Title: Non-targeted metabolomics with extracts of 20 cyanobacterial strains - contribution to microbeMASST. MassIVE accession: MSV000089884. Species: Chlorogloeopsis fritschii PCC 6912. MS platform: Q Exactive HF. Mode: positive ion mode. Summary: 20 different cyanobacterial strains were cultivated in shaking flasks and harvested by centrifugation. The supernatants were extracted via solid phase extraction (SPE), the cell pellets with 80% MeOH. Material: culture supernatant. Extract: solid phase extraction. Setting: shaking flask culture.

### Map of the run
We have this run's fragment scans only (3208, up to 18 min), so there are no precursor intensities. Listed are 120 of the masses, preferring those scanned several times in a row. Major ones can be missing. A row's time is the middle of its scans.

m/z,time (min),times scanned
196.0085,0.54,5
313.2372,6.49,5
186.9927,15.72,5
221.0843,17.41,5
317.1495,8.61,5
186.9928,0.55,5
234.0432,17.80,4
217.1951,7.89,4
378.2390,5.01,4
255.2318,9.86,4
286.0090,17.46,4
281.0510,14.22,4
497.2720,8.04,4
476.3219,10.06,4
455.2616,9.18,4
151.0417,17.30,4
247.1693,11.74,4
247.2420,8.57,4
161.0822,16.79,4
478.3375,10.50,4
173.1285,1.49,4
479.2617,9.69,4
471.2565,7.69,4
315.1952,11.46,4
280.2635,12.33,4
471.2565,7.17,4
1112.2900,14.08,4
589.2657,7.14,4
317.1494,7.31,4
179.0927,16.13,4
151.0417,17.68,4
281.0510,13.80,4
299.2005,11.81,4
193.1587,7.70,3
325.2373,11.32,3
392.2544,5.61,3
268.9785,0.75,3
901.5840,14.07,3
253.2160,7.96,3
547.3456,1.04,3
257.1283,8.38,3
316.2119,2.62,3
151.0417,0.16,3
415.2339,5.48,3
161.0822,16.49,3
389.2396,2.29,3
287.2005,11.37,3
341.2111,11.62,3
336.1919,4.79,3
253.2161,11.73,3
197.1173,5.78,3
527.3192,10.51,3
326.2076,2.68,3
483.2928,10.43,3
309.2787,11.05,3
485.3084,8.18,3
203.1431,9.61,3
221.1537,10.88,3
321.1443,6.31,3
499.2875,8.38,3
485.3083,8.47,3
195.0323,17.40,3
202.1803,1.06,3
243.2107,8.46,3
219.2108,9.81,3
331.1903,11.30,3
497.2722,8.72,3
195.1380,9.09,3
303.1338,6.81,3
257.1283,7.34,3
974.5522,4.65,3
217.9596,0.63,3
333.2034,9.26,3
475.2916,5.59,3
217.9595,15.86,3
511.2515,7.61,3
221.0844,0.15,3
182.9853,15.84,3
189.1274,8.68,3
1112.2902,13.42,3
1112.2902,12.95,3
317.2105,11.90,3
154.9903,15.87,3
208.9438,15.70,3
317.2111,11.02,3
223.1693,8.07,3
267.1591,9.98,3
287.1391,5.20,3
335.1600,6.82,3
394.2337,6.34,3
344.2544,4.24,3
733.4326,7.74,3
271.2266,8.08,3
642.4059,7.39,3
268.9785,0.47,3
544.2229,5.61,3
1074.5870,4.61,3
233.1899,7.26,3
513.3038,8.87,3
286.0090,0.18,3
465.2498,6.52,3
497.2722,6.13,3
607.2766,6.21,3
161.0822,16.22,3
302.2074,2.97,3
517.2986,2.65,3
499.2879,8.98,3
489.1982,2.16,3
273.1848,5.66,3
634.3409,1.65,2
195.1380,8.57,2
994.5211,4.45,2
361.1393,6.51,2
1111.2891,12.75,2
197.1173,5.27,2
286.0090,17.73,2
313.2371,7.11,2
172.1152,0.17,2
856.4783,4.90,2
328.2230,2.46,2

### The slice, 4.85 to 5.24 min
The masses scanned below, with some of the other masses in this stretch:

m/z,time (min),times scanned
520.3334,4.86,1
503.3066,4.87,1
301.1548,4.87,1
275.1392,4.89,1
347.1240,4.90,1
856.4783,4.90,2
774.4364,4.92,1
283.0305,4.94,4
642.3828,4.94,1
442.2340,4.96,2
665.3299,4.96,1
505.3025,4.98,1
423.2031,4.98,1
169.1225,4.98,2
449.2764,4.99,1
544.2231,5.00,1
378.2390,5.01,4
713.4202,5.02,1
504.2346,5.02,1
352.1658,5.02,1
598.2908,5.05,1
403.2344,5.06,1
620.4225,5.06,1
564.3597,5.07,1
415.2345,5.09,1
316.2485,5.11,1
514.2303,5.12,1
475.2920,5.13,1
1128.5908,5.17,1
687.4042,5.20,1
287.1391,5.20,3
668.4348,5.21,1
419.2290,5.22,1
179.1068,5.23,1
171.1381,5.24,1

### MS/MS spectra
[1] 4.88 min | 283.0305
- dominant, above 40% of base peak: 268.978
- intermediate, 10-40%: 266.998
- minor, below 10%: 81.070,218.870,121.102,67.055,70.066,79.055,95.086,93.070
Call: Likely inorganic or metal-containing ion. A better scan would help confirm this. (p = 0.78)

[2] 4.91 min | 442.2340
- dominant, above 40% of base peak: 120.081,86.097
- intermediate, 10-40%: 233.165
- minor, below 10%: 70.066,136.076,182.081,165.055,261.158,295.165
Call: C24H32N3O5+; most likely C24H31N3O5 as [M+H]+. No structure assigned. (p = 1.00).
Chance of each structure for C24H31N3O5 [M+H]+: Ile-Phe-Tyr, CCC(C)C(N)C(=O)NC(Cc1ccccc1)C(=O)NC(Cc1ccc(O)cc1)C(=O)O 20%; other 80%
Fragment ions: 233.165 C14H21N2O+; 182.081 C9H12NO3+; 165.055 C9H9O3+; 136.076 C8H10NO+; 120.081 C8H10N+; 86.097 C5H12N+; 70.066 C4H8N+

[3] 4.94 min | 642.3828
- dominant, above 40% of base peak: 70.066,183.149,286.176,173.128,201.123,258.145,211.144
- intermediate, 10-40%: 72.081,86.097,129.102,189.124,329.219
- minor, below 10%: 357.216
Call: Best ion formula, uncertain: C29H52N7O9+. This spectrum alone may not be enough to confirm it. (p = 0.69).
Fragment ions: 329.219 C15H29N4O4+; 286.176 C13H24N3O4+; 258.145 C11H20N3O4+; 211.144 C11H19N2O2+; 201.123 C9H17N2O3+; 189.124 C8H17N2O3+; 183.149 C10H19N2O+; 173.128 C8H17N2O2+; 129.102 C6H13N2O+; 86.097 C5H12N+; 72.081 C4H10N+; 70.066 C4H8N+

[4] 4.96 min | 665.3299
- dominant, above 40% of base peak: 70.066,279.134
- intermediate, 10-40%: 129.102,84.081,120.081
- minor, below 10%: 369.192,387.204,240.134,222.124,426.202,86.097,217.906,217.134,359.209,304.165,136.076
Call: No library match. Formula: undetermined. By mass alone: 129.102 C6H13N2O+, 120.081 C8H10N+, 86.097 C5H12N+, 84.081 C5H10N+, 70.066 C4H8N+.

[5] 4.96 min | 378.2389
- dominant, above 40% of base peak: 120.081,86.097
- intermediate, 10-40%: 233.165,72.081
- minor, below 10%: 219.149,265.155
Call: C20H32N3O4+; most likely C20H31N3O4 as [M+H]+. No structure assigned. A better scan would help confirm this. (p = 0.92).
Chance of each structure for C20H31N3O4 [M+H]+: Val-Leu-Phe, CC(C)CC(NC(=O)C(N)C(C)C)C(=O)NC(Cc1ccccc1)C(=O)O 17%; Val-Ile-Phe, CCC(C)C(NC(=O)C(N)C(C)C)C(=O)NC(Cc1ccccc1)C(=O)O 7%; other 76%
Fragment ions: 265.155 C14H21N2O3+; 233.165 C14H21N2O+; 219.149 C13H19N2O+; 120.081 C8H10N+; 86.097 C5H12N+; 72.081 C4H10N+

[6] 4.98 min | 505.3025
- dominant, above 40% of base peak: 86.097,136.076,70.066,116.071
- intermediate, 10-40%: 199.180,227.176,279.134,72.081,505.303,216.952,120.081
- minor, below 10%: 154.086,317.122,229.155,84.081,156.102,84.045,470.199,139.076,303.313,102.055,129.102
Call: C26H41N4O6+; most likely C26H40N4O6 as [M+H]+. No structure assigned. (p = 0.95).
Fragment ions: 505.303 C26H41N4O6+ (precursor); 279.134 C14H19N2O4+; 229.155 C11H21N2O3+; 227.176 C12H23N2O2+; 199.180 C11H23N2O+; 156.102 C8H14NO2+; 154.086 C8H12NO2+; 139.076 C8H11O2+; 136.076 C8H10NO+; 129.102 C6H13N2O+; 120.081 C8H10N+; 116.071 C5H10NO2+; 102.055 C4H8NO2+; 86.097 C5H12N+; 84.081 C5H10N+; 84.045 C4H6NO+; 72.081 C4H10N+; 70.066 C4H8N+

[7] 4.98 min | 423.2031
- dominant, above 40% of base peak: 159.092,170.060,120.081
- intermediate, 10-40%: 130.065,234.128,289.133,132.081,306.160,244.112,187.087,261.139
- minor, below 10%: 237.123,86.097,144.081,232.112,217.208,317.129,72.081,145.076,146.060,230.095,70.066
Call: Likely CC(NC(=O)C(Cc1ccccc1)NC(=O)C(N)Cc1c[nH]c2ccccc12)C(=O)O or a close isomer (C23H26N4O4, [M+H]+). (p = 0.71).
Fragment ions: 317.129 C20H17N2O2+; 306.160 C19H20N3O+; 289.133 C19H17N2O+; 261.139 C18H17N2+; 244.112 C18H14N+; 237.123 C12H17N2O3+; 234.128 C17H16N+; 232.112 C17H14N+; 187.087 C11H11N2O+; 170.060 C11H8NO+; 159.092 C10H11N2+; 145.076 C9H9N2+; 144.081 C10H10N+; 132.081 C9H10N+; 130.065 C9H8N+; 120.081 C8H10N+; 86.097 C5H12N+; 72.081 C4H10N+

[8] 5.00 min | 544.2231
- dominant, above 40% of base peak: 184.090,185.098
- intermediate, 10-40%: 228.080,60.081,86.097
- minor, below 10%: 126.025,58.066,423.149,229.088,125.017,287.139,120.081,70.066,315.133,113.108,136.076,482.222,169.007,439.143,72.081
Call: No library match. Formula: undetermined. By mass alone: 136.076 C8H10NO+, 120.081 C8H10N+, 113.108 C6H13N2+, 86.097 C5H12N+, 70.066 C4H8N+.

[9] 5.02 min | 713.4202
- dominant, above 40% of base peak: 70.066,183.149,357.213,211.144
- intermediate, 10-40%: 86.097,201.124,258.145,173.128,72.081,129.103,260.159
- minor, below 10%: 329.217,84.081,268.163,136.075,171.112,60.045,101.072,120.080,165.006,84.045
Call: Possibly a dimer of the ion at 357.213. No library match. Formula: undetermined. By mass alone: 173.128 C8H17N2O2+, 129.103 C6H13N2O+, 86.097 C5H12N+, 84.081 C5H10N+, 70.066 C4H8N+.

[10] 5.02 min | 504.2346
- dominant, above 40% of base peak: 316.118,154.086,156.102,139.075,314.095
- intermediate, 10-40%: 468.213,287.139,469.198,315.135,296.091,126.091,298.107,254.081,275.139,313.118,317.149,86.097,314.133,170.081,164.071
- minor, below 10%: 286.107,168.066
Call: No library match. Formula: undetermined. By mass alone: 168.066 C8H10NO3+, 156.102 C8H14NO2+, 154.086 C8H12NO2+, 126.091 C7H12NO+, 86.097 C5H12N+.

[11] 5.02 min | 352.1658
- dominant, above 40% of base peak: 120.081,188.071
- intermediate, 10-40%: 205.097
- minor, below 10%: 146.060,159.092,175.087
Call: C20H21N3O3, seen as [M+H]+. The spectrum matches H-phe-trp-oh, c1(CC(NC(=O)C(N)Cc2ccccc2)C(=O)O)c[nH]c2ccccc12 (MSI level 2).
Fragment ions: 205.097 C11H13N2O2+ (*NC(Cc1c[nH]c2ccccc12)C(=O)O); 188.071 C11H10NO2+ (*C(Cc1c[nH]c2ccccc12)C(=O)O); 175.087 C10H11N2O+; 159.092 C10H11N2+ tryptophan immonium; 146.060 C9H8NO+; 120.081 C8H10N+ phenylalanine immonium

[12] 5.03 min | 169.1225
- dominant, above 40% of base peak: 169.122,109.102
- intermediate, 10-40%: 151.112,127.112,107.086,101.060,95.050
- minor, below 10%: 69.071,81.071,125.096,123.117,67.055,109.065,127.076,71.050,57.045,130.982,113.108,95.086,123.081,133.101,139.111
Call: Composition C10H17O2+; not identified further. (p = 1.00).
Fragment ions: 169.122 C10H17O2+ (precursor); 151.112 C10H15O+ (H2O lost); 139.111 C9H15O+ (CH2O lost); 133.101 C10H13+ (2 H2O lost); 127.112 C8H15O+ (C2H2O lost); 127.076 C7H11O2+ (C3H6 lost); 125.096 C8H13O+ (C2H4O lost); 123.117 C9H15+ (CH2O2 lost); 123.081 C8H11O+ (C2H6O lost); 109.102 C8H13+ (C2H4O2 lost); 109.065 C7H9O+ (C3H8O lost); 107.086 C8H11+ (C2H6O2 lost); 101.060 C5H9O2+ (C5H8 lost); 95.086 C7H11+ (C3H6O2 lost); 95.050 C6H7O+ (C4H10O lost); 81.071 C6H9+ (C4H8O2 lost); 71.050 C4H7O+ (C6H10O lost); 69.071 C5H9+; 67.055 C5H7+

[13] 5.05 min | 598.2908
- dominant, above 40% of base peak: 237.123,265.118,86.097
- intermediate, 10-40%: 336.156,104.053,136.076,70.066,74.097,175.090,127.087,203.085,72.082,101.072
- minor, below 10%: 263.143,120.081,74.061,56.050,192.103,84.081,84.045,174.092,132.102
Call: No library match. Ranked ion formulas (unconfirmed): C27H44N5O8S+ 0.10. By mass alone: 136.076 C8H10NO+, 127.087 C6H11N2O+, 120.081 C8H10N+, 101.072 C4H9N2O+, 86.097 C5H12N+, 84.081 C5H10N+, 84.045 C4H6NO+, 74.097 C4H12N+.

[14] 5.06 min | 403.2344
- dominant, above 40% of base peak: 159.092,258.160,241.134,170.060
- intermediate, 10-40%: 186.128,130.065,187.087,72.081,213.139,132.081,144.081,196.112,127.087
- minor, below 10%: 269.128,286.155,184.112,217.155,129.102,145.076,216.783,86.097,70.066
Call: Likely CC(C)C(NC(=O)C(NC(=O)C(N)Cc1c[nH]c2ccccc12)C(C)C)C(=O)O or a close isomer (C21H30N4O4, [M+H]+). (p = 0.71).
Fragment ions: 258.160 C15H20N3O+; 241.134 C15H17N2O+; 217.155 C10H21N2O3+; 213.139 C14H17N2+; 196.112 C14H14N+; 187.087 C11H11N2O+; 186.128 C13H16N+; 184.112 C13H14N+; 170.060 C11H8NO+; 159.092 C10H11N2+; 145.076 C9H9N2+; 144.081 C10H10N+; 132.081 C9H10N+; 130.065 C9H8N+; 129.102 C6H13N2O+; 127.087 C6H11N2O+; 86.097 C5H12N+; 72.081 C4H10N+; 70.066 C4H8N+

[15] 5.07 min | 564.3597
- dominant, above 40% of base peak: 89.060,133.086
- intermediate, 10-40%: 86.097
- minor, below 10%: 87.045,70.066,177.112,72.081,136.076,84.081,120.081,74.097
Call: Composition C24H54NO13+; not identified further. (p = 1.00). Likely class: Organooxygen compounds.
Fragment ions: 177.112 C8H17O4+; 133.086 C6H13O3+; 89.060 C4H9O2+; 87.045 C4H7O2+

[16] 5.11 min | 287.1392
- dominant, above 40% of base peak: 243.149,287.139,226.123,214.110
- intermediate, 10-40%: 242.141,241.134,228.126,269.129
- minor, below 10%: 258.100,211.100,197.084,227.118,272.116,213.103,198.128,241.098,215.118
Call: C16H19N2O3+; most likely C16H18N2O3 as [M+H]+. No structure assigned. (p = 0.95).
Fragment ions: 287.139 C16H19N2O3+ (precursor); 269.129 C16H17N2O2+ (H2O lost); 243.149 C15H19N2O+ (CO2 lost); 242.141 C15H18N2O+•; 241.134 C15H17N2O+ (CH2O2 lost); 241.098 C14H13N2O2+ (C2H6O lost); 227.118 C14H15N2O+ (C2H4O2 lost); 226.123 C15H16NO+ (CH3NO2 lost); 214.110 C13H14N2O+•; 213.103 C13H13N2O+ (C3H6O2 lost); 198.128 C14H16N+ (C2H3NO3 lost)

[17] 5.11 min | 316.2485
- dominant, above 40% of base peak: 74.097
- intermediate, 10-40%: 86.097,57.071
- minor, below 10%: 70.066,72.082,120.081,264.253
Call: Best ion formula, uncertain: C17H34NO4+. (p = 0.69).
Fragment ions: 120.081 C8H10N+; 86.097 C5H12N+; 74.097 C4H12N+; 72.082 C4H10N+; 70.066 C4H8N+; 57.071 C4H9+

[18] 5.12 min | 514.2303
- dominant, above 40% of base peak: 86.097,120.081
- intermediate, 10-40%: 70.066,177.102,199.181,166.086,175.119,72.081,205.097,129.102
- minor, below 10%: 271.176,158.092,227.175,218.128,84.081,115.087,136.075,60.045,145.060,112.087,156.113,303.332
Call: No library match. Formula: undetermined. By mass alone: 120.081 C8H10N+, 115.087 C5H11N2O+, 112.087 C5H10N3+, 86.097 C5H12N+, 84.081 C5H10N+, 70.066 C4H8N+.

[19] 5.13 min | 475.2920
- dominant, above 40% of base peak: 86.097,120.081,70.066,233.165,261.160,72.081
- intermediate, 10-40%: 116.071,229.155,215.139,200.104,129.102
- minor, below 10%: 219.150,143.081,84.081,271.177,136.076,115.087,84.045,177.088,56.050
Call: C25H39N4O5+; most likely C25H38N4O5 as [M+H]+. No structure assigned. (p = 0.92).
Fragment ions: 271.177 C12H23N4O3+; 261.160 C15H21N2O2+; 233.165 C14H21N2O+; 229.155 C11H21N2O3+; 219.150 C13H19N2O+; 215.139 C10H19N2O3+; 200.104 C8H14N3O3+; 143.081 C6H11N2O2+; 136.076 C8H10NO+; 129.102 C6H13N2O+; 120.081 C8H10N+; 116.071 C5H10NO2+; 115.087 C5H11N2O+; 86.097 C5H12N+; 84.081 C5H10N+; 72.081 C4H10N+; 70.066 C4H8N+

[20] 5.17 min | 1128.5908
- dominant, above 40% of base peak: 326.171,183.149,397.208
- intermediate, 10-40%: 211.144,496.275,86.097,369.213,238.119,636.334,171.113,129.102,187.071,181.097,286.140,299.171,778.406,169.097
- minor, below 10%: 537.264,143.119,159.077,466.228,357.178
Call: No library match. Formula: undetermined. By mass alone: 171.113 C8H15N2O2+, 159.077 C6H11N2O3+, 143.119 C7H15N2O+, 129.102 C6H13N2O+, 86.097 C5H12N+.

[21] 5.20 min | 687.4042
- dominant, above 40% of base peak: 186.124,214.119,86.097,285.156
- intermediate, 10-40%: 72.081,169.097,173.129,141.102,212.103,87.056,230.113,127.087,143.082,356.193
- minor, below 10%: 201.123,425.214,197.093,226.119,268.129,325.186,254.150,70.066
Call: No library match. Formula: undetermined. By mass alone: 173.129 C8H17N2O2+, 169.097 C8H13N2O2+, 143.082 C6H11N2O2+, 141.102 C7H13N2O+, 127.087 C6H11N2O+, 87.056 C3H7N2O+, 86.097 C5H12N+, 72.081 C4H10N+, 70.066 C4H8N+.

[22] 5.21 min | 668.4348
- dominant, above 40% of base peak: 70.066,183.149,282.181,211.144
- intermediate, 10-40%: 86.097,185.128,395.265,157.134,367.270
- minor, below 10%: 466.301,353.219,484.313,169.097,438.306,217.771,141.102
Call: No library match. Formula: undetermined. By mass alone: 157.134 C8H17N2O+, 86.097 C5H12N+, 70.066 C4H8N+.

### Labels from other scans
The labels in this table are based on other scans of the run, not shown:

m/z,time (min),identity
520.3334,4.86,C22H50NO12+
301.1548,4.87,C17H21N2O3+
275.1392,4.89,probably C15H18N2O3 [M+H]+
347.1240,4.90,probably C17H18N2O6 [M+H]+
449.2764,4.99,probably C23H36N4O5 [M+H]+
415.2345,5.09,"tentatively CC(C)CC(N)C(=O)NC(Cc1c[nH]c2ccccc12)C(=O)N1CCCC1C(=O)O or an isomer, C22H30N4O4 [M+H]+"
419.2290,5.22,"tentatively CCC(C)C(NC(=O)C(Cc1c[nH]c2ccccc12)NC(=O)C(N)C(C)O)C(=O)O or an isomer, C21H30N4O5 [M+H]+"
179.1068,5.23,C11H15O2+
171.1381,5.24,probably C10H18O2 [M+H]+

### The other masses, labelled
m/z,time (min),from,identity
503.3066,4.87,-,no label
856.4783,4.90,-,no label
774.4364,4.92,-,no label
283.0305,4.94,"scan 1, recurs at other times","probably an inorganic or metal-containing ion (perhaps background, or a peak's tail)"
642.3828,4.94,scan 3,tentatively C29H52N7O9+
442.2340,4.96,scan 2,probably C24H31N3O5 [M+H]+
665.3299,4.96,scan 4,no label
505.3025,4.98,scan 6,probably C26H40N4O6 [M+H]+
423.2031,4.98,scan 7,"likely CC(NC(=O)C(Cc1ccccc1)NC(=O)C(N)Cc1c[nH]c2ccccc12)C(=O)O or an isomer, C23H26N4O4 [M+H]+"
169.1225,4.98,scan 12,C10H17O2+
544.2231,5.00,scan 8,no label
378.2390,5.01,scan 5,probably C20H31N3O4 [M+H]+
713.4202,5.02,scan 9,no label
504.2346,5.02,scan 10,no label
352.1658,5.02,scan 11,"putatively H-phe-trp-oh, C20H21N3O3 [M+H]+"
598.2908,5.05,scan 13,no label
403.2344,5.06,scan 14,"likely CC(C)C(NC(=O)C(NC(=O)C(N)Cc1c[nH]c2ccccc12)C(C)C)C(=O)O or an isomer, C21H30N4O4 [M+H]+"
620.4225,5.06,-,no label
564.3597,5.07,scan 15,C24H54NO13+
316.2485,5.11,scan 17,tentatively C17H34NO4+
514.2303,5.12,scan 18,no label
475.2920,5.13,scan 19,probably C25H38N4O5 [M+H]+
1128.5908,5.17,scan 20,no label
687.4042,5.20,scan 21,no label
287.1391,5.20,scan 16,probably C16H18N2O3 [M+H]+
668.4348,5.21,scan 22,no label